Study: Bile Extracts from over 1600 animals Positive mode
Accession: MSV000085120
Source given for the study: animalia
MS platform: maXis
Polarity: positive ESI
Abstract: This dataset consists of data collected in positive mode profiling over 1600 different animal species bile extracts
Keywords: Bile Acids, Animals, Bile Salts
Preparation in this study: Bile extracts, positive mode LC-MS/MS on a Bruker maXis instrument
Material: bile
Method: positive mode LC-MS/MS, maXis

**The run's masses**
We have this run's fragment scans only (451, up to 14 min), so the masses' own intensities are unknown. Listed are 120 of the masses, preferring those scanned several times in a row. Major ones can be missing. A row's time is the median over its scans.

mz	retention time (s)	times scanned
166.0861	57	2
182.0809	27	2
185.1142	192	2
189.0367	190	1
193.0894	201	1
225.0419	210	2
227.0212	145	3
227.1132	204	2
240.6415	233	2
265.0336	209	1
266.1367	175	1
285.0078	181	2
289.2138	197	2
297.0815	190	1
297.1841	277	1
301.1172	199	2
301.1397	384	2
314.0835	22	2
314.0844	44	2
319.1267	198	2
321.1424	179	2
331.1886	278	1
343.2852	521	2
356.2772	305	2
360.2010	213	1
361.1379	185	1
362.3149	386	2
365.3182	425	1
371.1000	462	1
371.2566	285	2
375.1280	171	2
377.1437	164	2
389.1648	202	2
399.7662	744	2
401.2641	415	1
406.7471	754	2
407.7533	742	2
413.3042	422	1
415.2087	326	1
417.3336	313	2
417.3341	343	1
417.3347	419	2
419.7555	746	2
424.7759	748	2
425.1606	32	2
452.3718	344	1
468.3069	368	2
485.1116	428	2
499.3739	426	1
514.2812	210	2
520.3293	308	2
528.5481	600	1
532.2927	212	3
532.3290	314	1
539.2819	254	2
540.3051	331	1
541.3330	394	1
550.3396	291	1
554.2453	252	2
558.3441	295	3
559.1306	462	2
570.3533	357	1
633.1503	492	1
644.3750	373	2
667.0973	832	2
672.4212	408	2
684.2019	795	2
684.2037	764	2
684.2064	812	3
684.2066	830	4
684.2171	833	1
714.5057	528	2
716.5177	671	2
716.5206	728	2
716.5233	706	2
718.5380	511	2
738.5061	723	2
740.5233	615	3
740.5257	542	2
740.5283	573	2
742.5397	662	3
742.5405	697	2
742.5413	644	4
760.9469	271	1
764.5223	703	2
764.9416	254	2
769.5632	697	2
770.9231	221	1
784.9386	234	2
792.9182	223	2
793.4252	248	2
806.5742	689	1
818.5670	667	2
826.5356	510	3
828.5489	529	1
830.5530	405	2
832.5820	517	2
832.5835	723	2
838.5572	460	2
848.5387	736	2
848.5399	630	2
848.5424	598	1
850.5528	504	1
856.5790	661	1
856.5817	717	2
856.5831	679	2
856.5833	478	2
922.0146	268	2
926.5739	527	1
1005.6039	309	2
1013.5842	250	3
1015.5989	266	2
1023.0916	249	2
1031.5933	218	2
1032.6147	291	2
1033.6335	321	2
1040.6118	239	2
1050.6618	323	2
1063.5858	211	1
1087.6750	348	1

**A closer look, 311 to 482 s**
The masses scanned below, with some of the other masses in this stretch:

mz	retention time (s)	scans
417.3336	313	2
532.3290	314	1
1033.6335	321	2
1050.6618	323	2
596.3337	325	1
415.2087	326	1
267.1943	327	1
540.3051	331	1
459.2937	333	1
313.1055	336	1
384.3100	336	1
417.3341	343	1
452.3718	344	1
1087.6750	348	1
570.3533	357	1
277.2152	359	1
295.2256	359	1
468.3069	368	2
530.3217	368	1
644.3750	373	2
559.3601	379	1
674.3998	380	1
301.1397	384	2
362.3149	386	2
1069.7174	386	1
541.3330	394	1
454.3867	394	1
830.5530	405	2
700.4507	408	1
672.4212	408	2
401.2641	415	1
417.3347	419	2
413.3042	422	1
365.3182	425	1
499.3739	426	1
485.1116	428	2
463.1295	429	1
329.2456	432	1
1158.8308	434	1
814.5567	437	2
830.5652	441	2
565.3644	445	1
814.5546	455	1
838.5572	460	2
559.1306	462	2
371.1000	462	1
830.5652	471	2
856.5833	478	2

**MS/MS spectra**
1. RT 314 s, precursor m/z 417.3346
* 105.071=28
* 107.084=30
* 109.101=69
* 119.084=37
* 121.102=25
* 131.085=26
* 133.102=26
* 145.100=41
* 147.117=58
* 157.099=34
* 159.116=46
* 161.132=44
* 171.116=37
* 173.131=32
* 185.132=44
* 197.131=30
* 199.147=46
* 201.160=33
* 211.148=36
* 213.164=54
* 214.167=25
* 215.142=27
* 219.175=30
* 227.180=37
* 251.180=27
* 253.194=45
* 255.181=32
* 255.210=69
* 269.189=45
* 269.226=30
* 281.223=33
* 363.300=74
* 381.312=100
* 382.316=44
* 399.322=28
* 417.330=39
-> The ion is C27H45O3+. Likely class: Steroids and steroid derivatives.
Peaks:
- 105.071 = C8H9+
- 107.084 = C8H11+
- 109.101 = C8H13+
- 119.084 = C9H11+
- 121.102 = C9H13+
- 131.085 = C10H11+
- 133.102 = C10H13+
- 145.100 = C11H13+
- 147.117 = C11H15+
- 159.116 = C12H15+
- 161.132 = C12H17+
- 171.116 = C13H15+
- 173.131 = C13H17+
- 185.132 = C14H17+
- 197.131 = C15H17+
- 199.147 = C15H19+
- 211.148 = C16H19+
- 213.164 = C16H21+
- 215.142 = C15H19O+
- 219.175 = C15H23O+
- 227.180 = C17H23+
- 255.210 = C19H27+
- 269.226 = C20H29+
- 363.300 = C27H39+ loss of 3 H2O
- 381.312 = C27H41O+ loss of 2 H2O
- 399.322 = C27H43O2+ loss of H2O

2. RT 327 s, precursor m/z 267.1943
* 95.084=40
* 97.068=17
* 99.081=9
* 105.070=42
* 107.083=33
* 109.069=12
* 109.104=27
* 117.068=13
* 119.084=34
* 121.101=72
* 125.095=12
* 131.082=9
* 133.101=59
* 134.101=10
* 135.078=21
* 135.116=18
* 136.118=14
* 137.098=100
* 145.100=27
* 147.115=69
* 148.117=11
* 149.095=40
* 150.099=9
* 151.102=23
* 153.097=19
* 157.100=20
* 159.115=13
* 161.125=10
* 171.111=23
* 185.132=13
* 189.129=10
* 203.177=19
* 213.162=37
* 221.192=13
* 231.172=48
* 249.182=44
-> The ion is C16H27O3+.
Peaks:
- 95.084 = C7H11+
- 99.081 = C6H11O+
- 105.070 = C8H9+
- 117.068 = C9H9+
- 119.084 = C9H11+
- 121.101 = C9H13+
- 125.095 = C8H13O+
- 133.101 = C10H13+
- 135.116 = C10H15+
- 137.098 = C9H13O+
- 145.100 = C11H13+
- 147.115 = C11H15+
- 149.095 = C10H13O+
- 185.132 = C14H17+
- 203.177 = C15H23+ loss of CH2O2 + H2O
- 213.162 = C16H21+ loss of 3 H2O
- 221.192 = C15H25O+ loss of CH2O2
- 231.172 = C16H23O+ loss of 2 H2O
- 249.182 = C16H25O2+ loss of H2O

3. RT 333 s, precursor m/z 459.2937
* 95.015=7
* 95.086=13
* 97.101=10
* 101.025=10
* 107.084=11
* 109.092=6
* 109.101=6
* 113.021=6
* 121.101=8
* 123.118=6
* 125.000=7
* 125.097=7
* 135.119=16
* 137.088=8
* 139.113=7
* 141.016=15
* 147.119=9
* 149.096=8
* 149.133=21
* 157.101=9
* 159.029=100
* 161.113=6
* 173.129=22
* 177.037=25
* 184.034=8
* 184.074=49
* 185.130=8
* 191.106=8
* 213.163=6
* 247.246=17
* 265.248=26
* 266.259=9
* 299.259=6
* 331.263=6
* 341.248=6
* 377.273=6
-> Fragments with one fitting formula: 149.133 C11H17+, 139.113 C9H15O+, 125.097 C8H13O+, 123.118 C9H15+, 109.101 C8H13+, 97.101 C7H13+.

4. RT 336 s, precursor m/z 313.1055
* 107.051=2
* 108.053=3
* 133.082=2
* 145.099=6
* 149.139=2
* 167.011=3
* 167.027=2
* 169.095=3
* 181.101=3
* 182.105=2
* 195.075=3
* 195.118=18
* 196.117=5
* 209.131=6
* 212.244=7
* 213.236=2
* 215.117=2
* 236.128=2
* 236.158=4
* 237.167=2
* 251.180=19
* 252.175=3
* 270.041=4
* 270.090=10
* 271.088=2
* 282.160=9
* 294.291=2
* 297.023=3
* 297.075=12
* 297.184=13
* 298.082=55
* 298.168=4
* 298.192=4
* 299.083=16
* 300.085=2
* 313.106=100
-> Ion C18H17O5+, likely [M+H]+ of C18H16O5; structure open.
Peaks:
- 145.099 = C11H13+
- 181.101 = C14H13+
- 195.118 = C15H15+
- 297.075 = C17H13O5+ loss of CH4
- 313.106 = C18H17O5+ precursor

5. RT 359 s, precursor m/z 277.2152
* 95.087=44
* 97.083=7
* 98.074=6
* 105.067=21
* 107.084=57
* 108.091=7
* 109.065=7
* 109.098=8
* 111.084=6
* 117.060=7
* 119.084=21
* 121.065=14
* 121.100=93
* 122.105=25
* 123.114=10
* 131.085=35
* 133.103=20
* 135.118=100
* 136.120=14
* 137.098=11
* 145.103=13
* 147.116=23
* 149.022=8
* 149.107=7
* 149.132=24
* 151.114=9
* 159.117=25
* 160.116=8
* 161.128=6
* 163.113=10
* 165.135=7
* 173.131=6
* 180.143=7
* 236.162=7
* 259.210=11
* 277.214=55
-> The ion is C18H29O2+.
Peaks:
- 95.087 = C7H11+
- 107.084 = C8H11+
- 109.065 = C7H9O+
- 119.084 = C9H11+
- 121.065 = C8H9O+
- 121.100 = C9H13+
- 131.085 = C10H11+
- 135.118 = C10H15+
- 137.098 = C9H13O+
- 147.116 = C11H15+
- 149.132 = C11H17+
- 159.117 = C12H15+
- 163.113 = C11H15O+
- 173.131 = C13H17+
- 277.214 = C18H29O2+ precursor

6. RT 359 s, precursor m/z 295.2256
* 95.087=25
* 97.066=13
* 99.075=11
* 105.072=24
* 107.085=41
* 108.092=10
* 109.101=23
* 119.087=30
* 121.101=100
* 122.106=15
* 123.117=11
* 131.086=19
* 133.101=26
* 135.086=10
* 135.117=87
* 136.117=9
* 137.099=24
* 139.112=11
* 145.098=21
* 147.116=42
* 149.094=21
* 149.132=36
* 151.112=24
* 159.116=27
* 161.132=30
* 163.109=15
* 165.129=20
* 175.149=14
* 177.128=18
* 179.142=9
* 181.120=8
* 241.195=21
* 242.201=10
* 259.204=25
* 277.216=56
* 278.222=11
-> The ion is C18H31O3+.
Peaks:
- 95.087 = C7H11+
- 97.066 = C6H9O+
- 107.085 = C8H11+
- 109.101 = C8H13+
- 119.087 = C9H11+
- 121.101 = C9H13+
- 123.117 = C9H15+
- 131.086 = C10H11+
- 133.101 = C10H13+
- 135.117 = C10H15+
- 139.112 = C9H15O+
- 147.116 = C11H15+
- 149.094 = C10H13O+
- 149.132 = C11H17+
- 151.112 = C10H15O+
- 159.116 = C12H15+
- 161.132 = C12H17+
- 165.129 = C11H17O+
- 175.149 = C13H19+
- 177.128 = C12H17O+
- 179.142 = C12H19O+
- 181.120 = C11H17O2+
- 241.195 = C18H25+ loss of 3 H2O
- 259.204 = C18H27O+ loss of 2 H2O
- 277.216 = C18H29O2+ loss of H2O

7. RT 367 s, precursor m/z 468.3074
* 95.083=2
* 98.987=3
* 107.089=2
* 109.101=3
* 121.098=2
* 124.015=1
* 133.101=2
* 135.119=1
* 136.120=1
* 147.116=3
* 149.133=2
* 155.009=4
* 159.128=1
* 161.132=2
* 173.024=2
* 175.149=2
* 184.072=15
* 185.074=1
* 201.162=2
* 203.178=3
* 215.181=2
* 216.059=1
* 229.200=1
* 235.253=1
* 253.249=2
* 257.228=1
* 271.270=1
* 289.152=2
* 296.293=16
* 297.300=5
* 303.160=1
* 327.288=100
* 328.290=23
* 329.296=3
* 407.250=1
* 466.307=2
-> The ion is C22H47NO7P+. Likely class: Glycerophospholipids.
Peaks:
- 296.293 = C19H38NO+
- 327.288 = C20H39O3+

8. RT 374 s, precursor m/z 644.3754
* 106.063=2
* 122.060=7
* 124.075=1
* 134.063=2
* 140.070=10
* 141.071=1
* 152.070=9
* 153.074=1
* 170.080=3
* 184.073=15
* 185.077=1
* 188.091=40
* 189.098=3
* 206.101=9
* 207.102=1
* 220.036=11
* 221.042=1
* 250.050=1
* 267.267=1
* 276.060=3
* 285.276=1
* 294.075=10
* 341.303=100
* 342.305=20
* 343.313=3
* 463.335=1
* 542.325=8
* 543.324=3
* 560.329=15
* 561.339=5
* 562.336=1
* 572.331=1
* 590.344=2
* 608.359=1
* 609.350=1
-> Ion C29H59NO12P+, likely [M+H]+ of C29H58NO12P; structure open. Likely class: Glycerophospholipids.
Chance of each structure for C29H58NO12P [M+H]+:
- CCCCCCCCCCCCCCCCCC(=O)OCC(O)COP(=O)(O)OCCNCC1(O)OCC(O)C(O)C1O: 0.32
- CCCCCCCCCCCCCCCCCC(=O)OC(CO)COP(=O)(O)OCCNCC1(O)OCC(O)C(O)C1O: 0.17
- other: 0.51
Peaks:
- 122.060 = C7H8NO+
- 140.070 = C7H10NO2+
- 152.070 = C8H10NO2+
- 188.091 = C8H14NO4+
- 206.101 = C8H16NO5+
- 220.036 = C7H11NO5P+
- 341.303 = C21H41O3+
- 542.325 = C28H49NO7P+
- 560.329 = C28H51NO8P+
- 561.339 = C25H54O11P+ loss of C4H5NO

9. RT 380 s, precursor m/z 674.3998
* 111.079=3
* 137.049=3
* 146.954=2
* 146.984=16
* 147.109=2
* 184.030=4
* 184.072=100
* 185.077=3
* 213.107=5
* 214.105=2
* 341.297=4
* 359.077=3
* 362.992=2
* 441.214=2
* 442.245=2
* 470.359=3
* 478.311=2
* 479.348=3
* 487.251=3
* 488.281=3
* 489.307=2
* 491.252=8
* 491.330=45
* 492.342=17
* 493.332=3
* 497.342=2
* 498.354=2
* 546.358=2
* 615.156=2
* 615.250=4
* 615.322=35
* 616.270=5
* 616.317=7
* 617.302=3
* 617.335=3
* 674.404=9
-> The ion is C32H62NNaO10P+. Likely class: Glycerophospholipids.
Peaks:
- 146.984 = C4H4O4P+
- 213.107 = C9H18NaO4+
- 615.322 = C29H53NaO10P+ loss of C3H9N
- 616.317 = C28H52NNaO10P+ loss of C4H10
- 674.404 = C32H62NNaO10P+ precursor

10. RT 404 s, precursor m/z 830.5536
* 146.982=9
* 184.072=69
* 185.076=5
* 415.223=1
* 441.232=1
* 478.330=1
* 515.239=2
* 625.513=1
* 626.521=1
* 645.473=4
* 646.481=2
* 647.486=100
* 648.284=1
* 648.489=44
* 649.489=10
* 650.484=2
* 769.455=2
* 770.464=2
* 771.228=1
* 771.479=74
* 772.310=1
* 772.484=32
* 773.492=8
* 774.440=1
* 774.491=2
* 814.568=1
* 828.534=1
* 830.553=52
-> Likely the lipid PC 34:1;O3 (C42H82NO11P, [M+Na]+).
Peaks:
- 146.982 = C2H5NaO4P+
- 771.479 = C39H73NaO11P+ loss of C3H9N
- 773.492 = C39H75NaO11P+ loss of C3H7N
- 830.553 = C42H82NNaO11P+ precursor

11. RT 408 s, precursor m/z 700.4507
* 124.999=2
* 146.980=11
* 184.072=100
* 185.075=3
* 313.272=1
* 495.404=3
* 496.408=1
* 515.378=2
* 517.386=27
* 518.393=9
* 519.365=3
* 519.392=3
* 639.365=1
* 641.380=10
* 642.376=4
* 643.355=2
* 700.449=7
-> The ion is C35H68NNaO9P+. Likely class: Glycerophospholipids.
Peaks:
- 146.980 = C2H5NaO4P+
- 641.380 = C32H59NaO9P+ loss of C3H9N
- 642.376 = C31H58NNaO9P+ loss of C4H10
- 700.449 = C35H68NNaO9P+ precursor

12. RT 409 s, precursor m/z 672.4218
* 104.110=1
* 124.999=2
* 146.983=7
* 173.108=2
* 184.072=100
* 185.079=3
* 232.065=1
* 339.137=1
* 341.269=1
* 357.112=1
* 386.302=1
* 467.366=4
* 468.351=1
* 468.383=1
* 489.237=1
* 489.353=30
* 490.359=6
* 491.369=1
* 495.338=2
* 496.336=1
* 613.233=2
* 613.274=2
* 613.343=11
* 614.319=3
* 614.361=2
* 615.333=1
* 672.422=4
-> Ion formula probably C33H64NNaO9P+.
Peaks:
- 613.343 = C30H55NaO9P+ loss of C3H9N

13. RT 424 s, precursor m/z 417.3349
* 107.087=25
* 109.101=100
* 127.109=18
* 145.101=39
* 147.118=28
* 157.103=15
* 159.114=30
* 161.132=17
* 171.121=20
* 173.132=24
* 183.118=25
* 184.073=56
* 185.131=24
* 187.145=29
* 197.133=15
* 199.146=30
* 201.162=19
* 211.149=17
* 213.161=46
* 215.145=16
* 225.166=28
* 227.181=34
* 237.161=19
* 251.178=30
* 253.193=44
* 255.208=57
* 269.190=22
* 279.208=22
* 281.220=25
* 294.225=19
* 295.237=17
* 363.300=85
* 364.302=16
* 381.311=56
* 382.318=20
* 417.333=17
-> Level 4: C27H45O3+.
Peaks:
- 107.087 = C8H11+
- 109.101 = C8H13+
- 145.101 = C11H13+
- 147.118 = C11H15+
- 161.132 = C12H17+
- 173.132 = C13H17+
- 183.118 = C14H15+
- 185.131 = C14H17+
- 197.133 = C15H17+
- 199.146 = C15H19+
- 201.162 = C15H21+
- 211.149 = C16H19+
- 213.161 = C16H21+
- 215.145 = C15H19O+
- 225.166 = C17H21+
- 227.181 = C17H23+
- 255.208 = C19H27+
- 363.300 = C27H39+ loss of 3 H2O
- 381.311 = C27H41O+ loss of 2 H2O
- 417.333 = C27H45O3+ precursor

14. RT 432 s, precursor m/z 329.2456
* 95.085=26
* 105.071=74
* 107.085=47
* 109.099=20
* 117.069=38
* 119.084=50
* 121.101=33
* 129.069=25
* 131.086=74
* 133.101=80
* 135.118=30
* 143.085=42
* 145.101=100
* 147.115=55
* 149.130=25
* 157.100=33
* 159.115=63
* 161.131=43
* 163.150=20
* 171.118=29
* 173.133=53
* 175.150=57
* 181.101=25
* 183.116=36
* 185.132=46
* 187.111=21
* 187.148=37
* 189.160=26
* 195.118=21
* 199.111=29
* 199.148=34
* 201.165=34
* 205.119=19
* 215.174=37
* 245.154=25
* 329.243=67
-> Level 3: C22H32O2 | [M+H]+ | FA 22:6 or isomer. The chain is known only by its carbons and double bonds. Compound class: fatty acid.
Peaks:
- 95.085 = C7H11+
- 105.071 = C8H9+
- 107.085 = C8H11+
- 109.099 = C8H13+
- 117.069 = C9H9+
- 119.084 = C9H11+
- 121.101 = C9H13+
- 129.069 = C10H9+
- 131.086 = C10H11+
- 133.101 = C10H13+
- 135.118 = C10H15+
- 143.085 = C11H11+
- 145.101 = C11H13+
- 147.115 = C11H15+
- 149.130 = C11H17+
- 157.100 = C12H13+
- 159.115 = C12H15+
- 161.131 = C12H17+
- 171.118 = C13H15+
- 173.133 = C13H17+
- 183.116 = C14H15+
- 185.132 = C14H17+
- 187.111 = C13H15O+
- 187.148 = C14H19+
- 201.165 = C15H21+
- 329.243 = C22H33O2+ precursor

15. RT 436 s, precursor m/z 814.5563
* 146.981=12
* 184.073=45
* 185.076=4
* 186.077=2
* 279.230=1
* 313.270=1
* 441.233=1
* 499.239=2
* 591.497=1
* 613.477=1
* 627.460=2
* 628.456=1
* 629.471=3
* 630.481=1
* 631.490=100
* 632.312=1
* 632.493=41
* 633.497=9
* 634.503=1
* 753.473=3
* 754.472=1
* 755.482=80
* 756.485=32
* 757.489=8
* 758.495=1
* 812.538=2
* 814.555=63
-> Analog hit: PC 34:1 | [M+Na]+ | delta +31.9898 | +O2. Formula C42H82NO10P, [M+Na]+. Most simply two more oxygens, position undetermined. The link is tentative.
Peaks:
- 146.981 = C2H5NaO4P+
- 755.482 = C39H73NaO10P+ loss of C3H9N
- 814.555 = C42H82NNaO10P+ precursor

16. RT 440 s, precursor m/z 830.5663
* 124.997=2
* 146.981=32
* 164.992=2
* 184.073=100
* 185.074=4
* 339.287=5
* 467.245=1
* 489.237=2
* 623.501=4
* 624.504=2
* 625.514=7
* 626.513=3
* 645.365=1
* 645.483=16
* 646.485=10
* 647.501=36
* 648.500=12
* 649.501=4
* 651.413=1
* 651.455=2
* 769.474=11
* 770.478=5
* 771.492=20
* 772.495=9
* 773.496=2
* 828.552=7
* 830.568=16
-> The ion is C46H82NNaO8P+. Likely class: Glycerophospholipids.
Peaks:
- 146.981 = C2H5NaO4P+
- 771.492 = C43H73NaO8P+ loss of C3H9N
- 830.568 = C46H82NNaO8P+ precursor

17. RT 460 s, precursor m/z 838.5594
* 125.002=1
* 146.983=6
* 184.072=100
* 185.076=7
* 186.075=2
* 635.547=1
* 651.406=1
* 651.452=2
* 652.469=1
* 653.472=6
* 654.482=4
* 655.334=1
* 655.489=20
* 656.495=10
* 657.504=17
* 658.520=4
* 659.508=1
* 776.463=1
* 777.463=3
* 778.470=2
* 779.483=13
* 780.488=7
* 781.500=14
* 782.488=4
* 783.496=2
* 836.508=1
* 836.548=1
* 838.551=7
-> Ion formula probably C46H81NO10P+. Likely class: Glycerophospholipids.
Peaks:
- 146.983 = C4H4O4P+
- 779.483 = C43H72O10P+ loss of C3H9N
- 781.500 = C43H74O10P+ loss of C3H7N

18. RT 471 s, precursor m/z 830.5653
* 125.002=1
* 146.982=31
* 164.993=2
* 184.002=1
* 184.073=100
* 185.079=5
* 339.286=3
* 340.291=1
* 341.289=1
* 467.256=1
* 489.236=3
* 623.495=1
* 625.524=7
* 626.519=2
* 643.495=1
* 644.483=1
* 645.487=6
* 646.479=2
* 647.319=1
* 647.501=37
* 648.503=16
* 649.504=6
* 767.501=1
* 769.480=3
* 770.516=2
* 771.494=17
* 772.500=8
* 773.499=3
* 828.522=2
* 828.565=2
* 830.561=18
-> The ion is C46H82NNaO8P+. Likely class: Glycerophospholipids.
Peaks:
- 146.982 = C2H5NaO4P+
- 771.494 = C43H73NaO8P+ loss of C3H9N
- 830.561 = C46H82NNaO8P+ precursor

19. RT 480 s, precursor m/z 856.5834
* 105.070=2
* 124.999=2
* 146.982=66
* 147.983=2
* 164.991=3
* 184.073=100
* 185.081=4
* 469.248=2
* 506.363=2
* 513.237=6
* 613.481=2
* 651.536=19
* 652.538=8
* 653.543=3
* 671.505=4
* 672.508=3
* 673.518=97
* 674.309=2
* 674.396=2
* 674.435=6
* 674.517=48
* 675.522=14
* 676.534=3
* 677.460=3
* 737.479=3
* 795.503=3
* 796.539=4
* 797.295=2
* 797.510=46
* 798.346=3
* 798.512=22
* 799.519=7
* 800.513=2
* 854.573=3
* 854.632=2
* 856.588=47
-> The ion is C48H84NNaO8P+. Likely class: Glycerophospholipids. This scan alone may not settle the call.
Peaks:
- 185.081 = C9H13O4+
- 513.237 = C27H39NaO6P+
- 797.510 = C45H75NaO8P+ loss of C3H9N
- 799.519 = C45H77NaO8P+ loss of C3H7N
- 856.588 = C48H84NNaO8P+ precursor

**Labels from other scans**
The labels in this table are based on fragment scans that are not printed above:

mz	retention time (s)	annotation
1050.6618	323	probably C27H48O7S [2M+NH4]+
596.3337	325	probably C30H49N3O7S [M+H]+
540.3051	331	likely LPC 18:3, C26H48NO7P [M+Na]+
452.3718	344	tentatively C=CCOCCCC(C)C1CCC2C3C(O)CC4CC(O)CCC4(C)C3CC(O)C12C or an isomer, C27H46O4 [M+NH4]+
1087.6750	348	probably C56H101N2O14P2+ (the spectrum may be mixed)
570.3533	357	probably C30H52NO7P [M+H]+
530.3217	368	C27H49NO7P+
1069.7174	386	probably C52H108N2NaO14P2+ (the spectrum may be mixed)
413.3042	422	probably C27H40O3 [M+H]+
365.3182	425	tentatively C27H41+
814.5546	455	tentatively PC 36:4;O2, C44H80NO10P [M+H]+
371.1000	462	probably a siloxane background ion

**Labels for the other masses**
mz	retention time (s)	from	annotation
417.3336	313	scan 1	C27H45O3+
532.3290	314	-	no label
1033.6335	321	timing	probably [2M+H]+ of the molecule that gives 1050.6618 (C27H48O7S)
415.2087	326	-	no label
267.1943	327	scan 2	C16H27O3+
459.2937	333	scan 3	no label
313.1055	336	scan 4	probably C18H16O5 [M+H]+
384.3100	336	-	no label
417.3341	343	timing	probably [M+H-H2O]+ of the molecule that gives 452.3718 (C27H46O4)
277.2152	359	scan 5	C18H29O2+
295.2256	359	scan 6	C18H31O3+
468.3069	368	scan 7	C22H47NO7P+
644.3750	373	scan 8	probably C29H58NO12P [M+H]+
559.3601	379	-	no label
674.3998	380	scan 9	C32H62NNaO10P+
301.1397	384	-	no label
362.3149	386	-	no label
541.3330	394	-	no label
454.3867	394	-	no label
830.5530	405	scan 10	likely PC 34:1;O3, C42H82NO11P [M+Na]+
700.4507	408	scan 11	C35H68NNaO9P+
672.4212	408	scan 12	tentatively C33H64NNaO9P+
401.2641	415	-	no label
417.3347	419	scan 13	C27H45O3+
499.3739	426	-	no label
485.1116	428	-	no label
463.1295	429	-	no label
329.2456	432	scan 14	tentatively FA 22:6 or an isomer, C22H32O2 [M+H]+
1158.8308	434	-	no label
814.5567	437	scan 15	probably C42H82NO10P [M+Na]+
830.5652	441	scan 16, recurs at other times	C46H82NNaO8P+ (perhaps background, or a peak's tail)
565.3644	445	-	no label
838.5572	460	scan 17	tentatively C46H81NO10P+
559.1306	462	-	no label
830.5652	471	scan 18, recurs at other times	C46H82NNaO8P+ (perhaps background, or a peak's tail)
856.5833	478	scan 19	probably C48H84NNaO8P+

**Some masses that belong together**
- At 323 s, 2 masses probably come from one molecule, C27H48O7S: 1050.6618 [2M+NH4]+ and 1033.6335 [2M+H]+.
- At 344 s, 2 masses probably come from one molecule, tentatively C=CCOCCCC(C)C1CCC2C3C(O)CC4CC(O)CCC4(C)C3CC(O)C12C or an isomer (C27H46O4): 452.3718 [M+NH4]+ and 417.3341 [M+H-H2O]+.